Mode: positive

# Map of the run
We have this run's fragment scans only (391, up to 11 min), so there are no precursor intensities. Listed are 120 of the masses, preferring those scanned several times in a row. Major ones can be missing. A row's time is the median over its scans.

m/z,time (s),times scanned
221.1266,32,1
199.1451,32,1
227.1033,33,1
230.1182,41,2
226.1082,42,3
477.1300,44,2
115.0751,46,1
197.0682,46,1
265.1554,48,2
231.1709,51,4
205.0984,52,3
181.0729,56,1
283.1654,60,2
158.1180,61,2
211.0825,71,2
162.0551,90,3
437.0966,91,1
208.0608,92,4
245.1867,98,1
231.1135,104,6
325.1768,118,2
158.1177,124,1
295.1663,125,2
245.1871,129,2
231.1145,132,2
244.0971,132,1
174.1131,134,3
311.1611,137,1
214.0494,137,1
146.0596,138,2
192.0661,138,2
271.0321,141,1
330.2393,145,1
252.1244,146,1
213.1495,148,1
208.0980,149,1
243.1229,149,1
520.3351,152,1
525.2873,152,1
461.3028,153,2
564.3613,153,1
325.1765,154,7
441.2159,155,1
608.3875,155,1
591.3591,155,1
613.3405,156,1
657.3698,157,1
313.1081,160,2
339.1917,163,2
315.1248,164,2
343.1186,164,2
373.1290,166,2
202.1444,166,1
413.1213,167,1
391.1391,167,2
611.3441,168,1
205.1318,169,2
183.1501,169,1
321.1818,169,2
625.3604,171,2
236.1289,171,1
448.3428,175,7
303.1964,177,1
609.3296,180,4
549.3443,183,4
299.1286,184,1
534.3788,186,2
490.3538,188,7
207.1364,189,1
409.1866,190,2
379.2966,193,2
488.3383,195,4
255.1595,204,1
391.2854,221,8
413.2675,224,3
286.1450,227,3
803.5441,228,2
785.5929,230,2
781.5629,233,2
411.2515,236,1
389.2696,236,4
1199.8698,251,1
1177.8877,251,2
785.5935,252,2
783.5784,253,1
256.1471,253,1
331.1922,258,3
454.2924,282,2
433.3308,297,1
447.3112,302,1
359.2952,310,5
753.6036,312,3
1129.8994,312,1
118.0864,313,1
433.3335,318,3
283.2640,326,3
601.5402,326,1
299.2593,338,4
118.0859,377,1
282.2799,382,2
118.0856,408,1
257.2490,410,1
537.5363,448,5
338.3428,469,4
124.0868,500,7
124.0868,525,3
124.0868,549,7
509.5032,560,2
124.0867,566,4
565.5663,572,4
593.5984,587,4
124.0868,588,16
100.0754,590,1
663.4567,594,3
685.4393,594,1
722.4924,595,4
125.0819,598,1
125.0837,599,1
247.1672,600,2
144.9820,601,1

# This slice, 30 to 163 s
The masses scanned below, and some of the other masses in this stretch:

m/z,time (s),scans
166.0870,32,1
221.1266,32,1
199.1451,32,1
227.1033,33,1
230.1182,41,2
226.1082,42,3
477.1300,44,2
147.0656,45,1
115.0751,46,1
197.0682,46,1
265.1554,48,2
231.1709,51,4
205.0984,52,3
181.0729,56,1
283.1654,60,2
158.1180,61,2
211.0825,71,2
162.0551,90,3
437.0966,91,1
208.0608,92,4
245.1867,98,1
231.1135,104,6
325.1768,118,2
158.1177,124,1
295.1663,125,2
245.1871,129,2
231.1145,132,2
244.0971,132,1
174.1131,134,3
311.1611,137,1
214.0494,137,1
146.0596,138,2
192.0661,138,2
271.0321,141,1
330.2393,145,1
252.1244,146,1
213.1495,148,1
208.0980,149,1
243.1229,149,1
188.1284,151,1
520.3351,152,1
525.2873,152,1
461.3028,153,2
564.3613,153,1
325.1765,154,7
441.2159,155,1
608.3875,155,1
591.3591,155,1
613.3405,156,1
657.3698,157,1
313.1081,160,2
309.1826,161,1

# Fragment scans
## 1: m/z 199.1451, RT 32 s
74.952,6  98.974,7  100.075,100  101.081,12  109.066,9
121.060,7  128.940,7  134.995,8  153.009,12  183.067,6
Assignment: The ion at 100.075 would be the monomer if this is a proton-bound dimer. Ranked ion formulas (unconfirmed): C10H19N2O2+ 0.14.

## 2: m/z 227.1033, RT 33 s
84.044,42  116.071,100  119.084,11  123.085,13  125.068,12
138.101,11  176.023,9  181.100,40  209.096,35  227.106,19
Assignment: C10H15N2O4+; most likely C10H14N2O4 as [M+H]+. No structure assigned. A better scan would help confirm this.
Annotated peaks:
116.071 C5H10NO2+
84.044 C4H6NO+

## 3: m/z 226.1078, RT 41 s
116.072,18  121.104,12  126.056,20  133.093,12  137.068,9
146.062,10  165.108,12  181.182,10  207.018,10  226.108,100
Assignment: Composition C11H16NO4+; not identified further. A better scan would help confirm this.

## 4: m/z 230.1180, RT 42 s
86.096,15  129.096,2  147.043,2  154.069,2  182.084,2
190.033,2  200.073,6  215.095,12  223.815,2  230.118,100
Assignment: C14H16NO2+; most likely C14H15NO2 as [M+H]+. No structure assigned.

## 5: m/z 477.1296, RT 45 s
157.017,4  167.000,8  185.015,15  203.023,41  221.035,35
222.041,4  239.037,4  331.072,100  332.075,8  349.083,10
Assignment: Reads as metal adduct ion.

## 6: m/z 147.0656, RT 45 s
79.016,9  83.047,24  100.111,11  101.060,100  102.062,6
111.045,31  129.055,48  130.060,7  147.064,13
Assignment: C6H11O4+; most likely C6H10O4 as [M+H]+. No structure assigned. Class: Fatty Acyls.
Annotated peaks:
147.064 precursor
129.055 C6H9O3+ loss of H2O
111.045 C6H7O2+ loss of 2 H2O
101.060 C5H9O2+ loss of CH2O2

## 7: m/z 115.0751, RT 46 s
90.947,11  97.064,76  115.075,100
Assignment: C6H11O2+; most likely C6H10O2 as [M+H]+. No structure assigned.
Annotated peaks:
115.075 precursor
97.064 C6H9O+ loss of H2O
Ranked candidates for C6H10O2 [M+H]+:
Hexane-2,5-dione, CC(=O)CCC(C)=O, p=0.18
5-Hexanolide, CC1CCCC(=O)O1, p=0.04
Gamma-Caprolactone, CCC1CCC(=O)O1, p=0.03
none of these, p=0.75

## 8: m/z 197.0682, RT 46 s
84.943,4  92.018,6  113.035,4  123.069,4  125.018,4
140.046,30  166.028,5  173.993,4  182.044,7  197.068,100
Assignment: C7H9N4O3+; most likely C7H8N4O3 as [M+H]+. No structure assigned.

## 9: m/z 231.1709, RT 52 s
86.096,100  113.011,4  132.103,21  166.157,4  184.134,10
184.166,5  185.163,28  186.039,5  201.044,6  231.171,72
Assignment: C11H23N2O3+; most likely C11H22N2O3 as [M+H]+. No structure assigned. Class: Carboxylic acids and derivatives. A better scan would help confirm this.
Annotated peaks:
231.171 precursor
184.134 C10H18NO2+ loss of CH5NO
132.103 C6H14NO2+ loss of C5H9NO
86.096 C5H12N+
Ranked candidates for C11H22N2O3 [M+H]+:
Valylleucine, CC(C)CC(NC(=O)C(N)C(C)C)C(=O)O, p=0.23
ValylIsoleucine, CCC(C)C(NC(=O)C(N)C(C)C)C(=O)O, p=0.10
Leucylvaline, CC(C)CC(N)C(=O)NC(C(=O)O)C(C)C, p=0.04
none of these, p=0.63

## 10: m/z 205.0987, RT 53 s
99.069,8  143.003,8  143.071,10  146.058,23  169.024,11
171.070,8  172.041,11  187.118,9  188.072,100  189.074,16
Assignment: [M+H]+ of C11H12N2O2, probably Tryptophan, NC(Cc1c[nH]c2ccccc12)C(=O)O. Class: Indoles and derivatives. A better scan would help confirm this.
Annotated peaks:
188.072 C11H10NO2+ loss of NH3
Ranked candidates for C11H12N2O2 [M+H]+:
Tryptophan, NC(Cc1c[nH]c2ccccc12)C(=O)O, p=0.79
none of these, p=0.21

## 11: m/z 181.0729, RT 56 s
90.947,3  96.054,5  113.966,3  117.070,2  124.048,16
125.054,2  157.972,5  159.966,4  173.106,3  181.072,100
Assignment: Tentative composition C7H9N4O2+.

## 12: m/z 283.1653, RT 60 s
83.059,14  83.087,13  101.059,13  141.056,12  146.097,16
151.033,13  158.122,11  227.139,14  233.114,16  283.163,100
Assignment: Tentative composition C14H23N2O4+. This ion alone may not settle the call.

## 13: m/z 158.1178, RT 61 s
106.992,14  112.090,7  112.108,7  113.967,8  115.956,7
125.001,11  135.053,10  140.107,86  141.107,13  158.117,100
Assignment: C8H16NO2+; most likely C8H15NO2 as [M+H]+. No structure assigned. A better scan would help confirm this.
Annotated peaks:
158.117 precursor
140.107 C8H14NO+ loss of H2O

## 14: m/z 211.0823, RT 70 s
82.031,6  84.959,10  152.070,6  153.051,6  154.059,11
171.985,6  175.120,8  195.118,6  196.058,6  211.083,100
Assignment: Composition C8H11N4O3+; not identified further. A better scan would help confirm this.

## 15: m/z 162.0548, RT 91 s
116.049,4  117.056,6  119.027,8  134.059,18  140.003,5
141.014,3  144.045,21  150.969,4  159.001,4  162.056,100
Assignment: Composition C9H8NO2+; not identified further. A better scan would help confirm this.

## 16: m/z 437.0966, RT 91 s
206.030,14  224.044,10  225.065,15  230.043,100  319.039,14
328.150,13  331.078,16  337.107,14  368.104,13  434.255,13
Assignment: C20H18N2NaO8+; most likely C10H9NO4 as [2M+Na]+. No structure assigned. This ion alone may not settle the call.
Annotated peaks:
224.044 C12H9NaO3+•
206.030 C6H8NO7+

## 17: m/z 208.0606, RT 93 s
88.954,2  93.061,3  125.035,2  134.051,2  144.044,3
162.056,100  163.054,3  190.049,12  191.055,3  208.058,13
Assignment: Comes out with scan 16, and the two masses fit one molecule, C10H9NO4, as [2M+Na]+ there and [M+H]+ here. The ion is then C10H10NO4+.
Annotated peaks:
208.058 precursor
190.049 C10H8NO3+ loss of H2O
162.056 C9H8NO2+ loss of CH2O2

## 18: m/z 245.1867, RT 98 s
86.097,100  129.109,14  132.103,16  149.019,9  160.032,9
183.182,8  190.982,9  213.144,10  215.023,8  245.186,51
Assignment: C12H25N2O3+; most likely C12H24N2O3 as [M+H]+. No structure assigned. Class: Carboxylic acids and derivatives.
Annotated peaks:
245.186 precursor
132.103 C6H14NO2+
86.097 C5H12N+
Ranked candidates for C12H24N2O3 [M+H]+:
Leucylleucine, CC(C)CC(N)C(=O)NC(CC(C)C)C(=O)O, p=0.09
H-Leu-Ile-OH, CCC(C)C(NC(=O)C(N)CC(C)C)C(=O)O, p=0.06
none of these, p=0.85

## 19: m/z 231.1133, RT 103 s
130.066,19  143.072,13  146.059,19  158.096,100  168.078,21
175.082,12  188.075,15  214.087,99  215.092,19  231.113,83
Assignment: [M+H]+ of C13H14N2O2, probably Tetrahydroharman-3-carboxylic acid, CC1NC(C(=O)O)Cc2c1[nH]c1ccccc21. Class: Harmala alkaloids.
Annotated peaks:
231.113 precursor
214.087 C13H12NO2+ loss of NH3
158.096 C11H12N+ loss of C2H3NO2
146.059 C9H8NO+ loss of C4H7NO
143.072 C10H9N+•
130.066 C9H8N+ indolylmethyl (quinolinium)
Ranked candidates for C13H14N2O2 [M+H]+:
Tetrahydroharman-3-carboxylic acid, CC1NC(C(=O)O)Cc2c1[nH]c1ccccc21, p=0.82
none of these, p=0.18

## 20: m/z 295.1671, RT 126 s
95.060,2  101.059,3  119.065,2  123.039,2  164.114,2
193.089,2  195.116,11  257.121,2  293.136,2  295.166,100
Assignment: Tentative composition C15H23N2O4+. A better scan would help confirm this.

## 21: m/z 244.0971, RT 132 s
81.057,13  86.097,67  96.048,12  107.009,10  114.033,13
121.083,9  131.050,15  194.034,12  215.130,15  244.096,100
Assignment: Tentative composition C14H14NO3+. A better scan would help confirm this.

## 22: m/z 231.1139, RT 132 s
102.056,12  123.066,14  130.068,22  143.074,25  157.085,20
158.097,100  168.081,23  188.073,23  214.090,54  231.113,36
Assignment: Composition C13H15N2O2+; not identified further. A better scan would help confirm this.

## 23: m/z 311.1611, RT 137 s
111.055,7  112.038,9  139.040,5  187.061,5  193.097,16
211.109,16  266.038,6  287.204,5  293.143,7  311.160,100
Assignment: Small ions: 111.055 C5H7N2O+.

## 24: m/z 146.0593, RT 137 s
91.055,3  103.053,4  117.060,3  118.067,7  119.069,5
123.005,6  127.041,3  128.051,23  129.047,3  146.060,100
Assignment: Composition C9H8NO+; not identified further. A better scan would help confirm this.

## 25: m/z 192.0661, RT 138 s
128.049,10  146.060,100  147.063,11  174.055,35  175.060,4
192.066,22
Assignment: [M+H]+ of C10H9NO3, probably (2-oxo-2,3-dihydro-1H-indol-3-yl)acetic acid, O=C(O)CC1C(O)=Nc2ccccc21. Class: Indoles and derivatives.
Annotated peaks:
192.066 precursor
174.055 C10H8NO2+ loss of H2O
146.060 C9H8NO+ loss of CH2O2
128.049 C9H6N+ loss of CH2O2 + H2O
Ranked candidates for C10H9NO3 [M+H]+:
(2-oxo-2,3-dihydro-1H-indol-3-yl)acetic acid, O=C(O)CC1C(O)=Nc2ccccc21, p=0.78
4-hydroxy-1,2-dihydroquinoline-2-carboxylic acid, O=C(O)C1C=C(O)c2ccccc2N1, p=0.03
none of these, p=0.19

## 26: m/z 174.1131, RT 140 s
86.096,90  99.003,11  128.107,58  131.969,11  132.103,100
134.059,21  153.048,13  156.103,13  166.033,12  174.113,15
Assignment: Tentative composition C8H16NO3+. A better scan would help confirm this.

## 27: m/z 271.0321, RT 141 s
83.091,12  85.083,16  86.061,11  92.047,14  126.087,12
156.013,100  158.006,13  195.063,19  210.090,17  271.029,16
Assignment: Composition C9H11N4O2S2+; not identified further.

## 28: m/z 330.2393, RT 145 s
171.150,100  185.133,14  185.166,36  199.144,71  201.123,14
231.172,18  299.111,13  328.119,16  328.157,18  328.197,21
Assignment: C16H32N3O4+; most likely C16H31N3O4 as [M+H]+. No structure assigned.
Annotated peaks:
231.172 C11H23N2O3+ loss of C5H9NO
201.123 C9H17N2O3+
199.144 C10H19N2O2+
185.166 C10H21N2O+
185.133 C14H17+
171.150 C9H19N2O+

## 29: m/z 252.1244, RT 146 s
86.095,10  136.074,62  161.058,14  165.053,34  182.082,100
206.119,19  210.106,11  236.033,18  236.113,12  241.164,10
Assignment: Composition C13H18NO4+; not identified further. A better scan would help confirm this.

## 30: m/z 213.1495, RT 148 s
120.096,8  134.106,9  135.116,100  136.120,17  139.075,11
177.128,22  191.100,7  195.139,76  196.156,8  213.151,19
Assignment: Composition C12H21O3+; not identified further. A better scan would help confirm this.
Annotated peaks:
213.151 precursor
177.128 C12H17O+ loss of 2 H2O
139.075 C8H11O2+ loss of C4H10O
135.116 C10H15+ loss of C2H6O3

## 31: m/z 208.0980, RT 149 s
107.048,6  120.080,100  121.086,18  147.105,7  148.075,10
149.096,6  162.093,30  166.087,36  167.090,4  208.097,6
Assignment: C11H13NO3, seen as [M+H]+. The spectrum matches N-acetylphenylalanine, CC(=O)NC(Cc1ccccc1)C(=O)O (MSI level 2). Compound class: Organic acids and derivatives / Carboxylic acids and derivatives.
Annotated peaks:
208.097 precursor
166.087 C9H12NO2+ loss of C2H2O
120.080 C8H10N+ phenylalanine immonium

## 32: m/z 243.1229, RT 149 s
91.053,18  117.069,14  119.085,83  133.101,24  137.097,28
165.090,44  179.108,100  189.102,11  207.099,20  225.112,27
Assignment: Composition C12H19O5+; not identified further. This ion alone may not settle the call.
Annotated peaks:
225.112 C12H17O4+ loss of H2O
165.090 C10H13O2+ loss of C2H6O3
137.097 C9H13O+
133.101 C10H13+
119.085 C9H11+
117.069 C9H9+
91.053 C7H7+

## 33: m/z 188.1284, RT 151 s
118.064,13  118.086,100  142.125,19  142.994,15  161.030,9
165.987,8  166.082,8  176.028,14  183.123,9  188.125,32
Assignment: C9H18NO3+; most likely C9H17NO3 as [M+H]+. No structure assigned.
Annotated peaks:
118.086 C5H12NO2+ loss of C4H6O
118.064 C8H8N+

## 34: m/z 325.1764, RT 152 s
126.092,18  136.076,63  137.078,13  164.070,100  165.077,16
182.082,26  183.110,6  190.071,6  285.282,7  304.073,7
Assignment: Tentative composition C16H25N2O5+. A better scan would help confirm this.
Annotated peaks:
190.071 C7H12NO5+
182.082 C9H12NO3+
164.070 C9H10NO2+
136.076 C8H10NO+
126.092 C7H12NO+

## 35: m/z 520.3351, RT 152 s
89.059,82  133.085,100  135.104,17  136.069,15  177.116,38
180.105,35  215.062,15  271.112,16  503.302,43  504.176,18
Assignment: [M+NH4]+ of C22H46O12; best candidate, uncertain: undecaethylene glycol, OCCOCCOCCOCCOCCOCCOCCOCCOCCOCCOCCO.

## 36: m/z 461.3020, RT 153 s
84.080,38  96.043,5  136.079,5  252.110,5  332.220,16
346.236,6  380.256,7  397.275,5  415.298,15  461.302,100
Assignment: Tentative composition C26H41N2O5+.
Annotated peaks:
461.302 precursor
380.256 C25H34NO2+
346.236 C21H32NO3+
332.220 C20H30NO3+
252.110 C12H16N2O4+•
84.080 C5H10N+

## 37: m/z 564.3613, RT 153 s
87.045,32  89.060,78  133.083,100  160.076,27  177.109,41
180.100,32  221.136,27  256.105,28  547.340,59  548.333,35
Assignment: Composition C24H54NO13+; not identified further. A better scan would help confirm this. Much of the strong signal is not assigned to this ion.

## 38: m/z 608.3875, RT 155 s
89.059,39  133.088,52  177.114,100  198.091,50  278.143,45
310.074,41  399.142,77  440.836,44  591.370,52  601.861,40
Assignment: Composition C26H58NO14+; not identified further. A better scan would help confirm this.

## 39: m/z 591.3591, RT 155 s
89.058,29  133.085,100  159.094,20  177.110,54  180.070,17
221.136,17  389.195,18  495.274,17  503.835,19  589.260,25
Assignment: Composition C26H55O14+; not identified further. A better scan would help confirm this. Much of the strong signal is not assigned to this ion.

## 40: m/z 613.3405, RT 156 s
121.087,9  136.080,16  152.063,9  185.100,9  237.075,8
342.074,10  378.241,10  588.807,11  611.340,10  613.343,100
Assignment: Composition C26H54NaO14+; not identified further. This ion alone may not settle the call.

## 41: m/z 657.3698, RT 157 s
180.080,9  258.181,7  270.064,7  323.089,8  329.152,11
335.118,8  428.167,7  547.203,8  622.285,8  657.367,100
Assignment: Tentative composition C28H58NaO15+. This ion alone may not settle the call.

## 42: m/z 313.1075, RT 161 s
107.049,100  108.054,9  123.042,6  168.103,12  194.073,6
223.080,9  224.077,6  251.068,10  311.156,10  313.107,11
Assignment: C18H17O5+; most likely C18H16O5 as [M+H]+. No structure assigned.
Annotated peaks:
313.107 precursor
107.049 C7H7O+

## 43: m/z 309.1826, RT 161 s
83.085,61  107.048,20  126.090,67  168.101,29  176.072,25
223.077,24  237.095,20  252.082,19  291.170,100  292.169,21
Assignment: Composition C16H25N2O4+; not identified further. A better scan would help confirm this.

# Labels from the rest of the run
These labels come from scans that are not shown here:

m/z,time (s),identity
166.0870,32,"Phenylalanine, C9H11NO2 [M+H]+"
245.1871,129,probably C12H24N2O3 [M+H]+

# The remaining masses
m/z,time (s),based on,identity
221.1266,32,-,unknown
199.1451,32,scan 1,unknown
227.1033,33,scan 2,probably C10H14N2O4 [M+H]+
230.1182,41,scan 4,probably C14H15NO2 [M+H]+
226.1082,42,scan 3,probably C11H16NO4+
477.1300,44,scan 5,probably a metal adduct ion
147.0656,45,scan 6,probably C6H10O4 [M+H]+
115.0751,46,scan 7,probably C6H10O2 [M+H]+
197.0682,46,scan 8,probably C7H8N4O3 [M+H]+
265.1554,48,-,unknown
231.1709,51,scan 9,probably C11H22N2O3 [M+H]+
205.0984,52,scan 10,"likely Tryptophan, C11H12N2O2 [M+H]+"
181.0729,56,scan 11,tentatively C7H9N4O2+
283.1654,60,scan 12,tentatively C14H23N2O4+
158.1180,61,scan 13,probably C8H15NO2 [M+H]+
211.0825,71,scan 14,probably C8H11N4O3+
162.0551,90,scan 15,probably C9H8NO2+
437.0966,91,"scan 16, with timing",probably [2M+Na]+ of the molecule that gives 208.0608 (C10H9NO4)
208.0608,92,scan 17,probably C10H9NO4 [M+H]+
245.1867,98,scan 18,probably C12H24N2O3 [M+H]+
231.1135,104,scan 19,"likely Tetrahydroharman-3-carboxylic acid, C13H14N2O2 [M+H]+"
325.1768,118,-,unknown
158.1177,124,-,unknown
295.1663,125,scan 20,tentatively C15H23N2O4+
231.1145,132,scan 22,probably C13H15N2O2+
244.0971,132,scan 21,tentatively C14H14NO3+
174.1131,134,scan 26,tentatively C8H16NO3+
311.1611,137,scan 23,unknown
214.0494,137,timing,"probably [M+Na]+ of the molecule that gives 192.0661 (likely (2-oxo-2,3-dihydro-1H-indol-3-yl)acetic acid)"
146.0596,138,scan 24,probably C9H8NO+
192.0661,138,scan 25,"likely (2-oxo-2,3-dihydro-1H-indol-3-yl)acetic acid, C10H9NO3 [M+H]+"
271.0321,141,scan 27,probably C9H11N4O2S2+
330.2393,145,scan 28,probably C16H31N3O4 [M+H]+
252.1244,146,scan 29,probably C13H18NO4+
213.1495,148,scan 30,probably C12H21O3+
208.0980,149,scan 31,"putatively N-acetylphenylalanine, C11H13NO3 [M+H]+"
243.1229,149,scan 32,probably C12H19O5+
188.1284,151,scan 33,probably C9H17NO3 [M+H]+
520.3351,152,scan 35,"tentatively undecaethylene glycol, C22H46O12 [M+NH4]+, usually a lab contaminant"
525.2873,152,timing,"probably [M+Na]+ of the molecule that gives 520.3351 (tentatively undecaethylene glycol), usually a lab contaminant"
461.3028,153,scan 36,tentatively C26H41N2O5+
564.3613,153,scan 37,probably C24H54NO13+ (the spectrum may be mixed)
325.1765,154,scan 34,tentatively C16H25N2O5+
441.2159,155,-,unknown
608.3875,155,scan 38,probably C26H58NO14+
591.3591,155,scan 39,probably C26H55O14+ (the spectrum may be mixed)
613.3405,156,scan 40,probably C26H54NaO14+
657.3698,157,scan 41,tentatively C28H58NaO15+
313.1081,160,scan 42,probably C18H16O5 [M+H]+
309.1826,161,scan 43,probably C16H25N2O4+

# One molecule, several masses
- At 92 s, 2 masses probably come from one molecule, C10H9NO4: 208.0608 [M+H]+ and 437.0966 [2M+Na]+.
- At 138 s, 2 masses probably come from one molecule, likely (2-oxo-2,3-dihydro-1H-indol-3-yl)acetic acid (C10H9NO3): 192.0661 [M+H]+ and 214.0494 [M+Na]+.
- At 152 s, 2 masses probably come from one molecule, tentatively undecaethylene glycol (C22H46O12), usually a lab contaminant: 520.3351 [M+NH4]+ and 525.2873 [M+Na]+.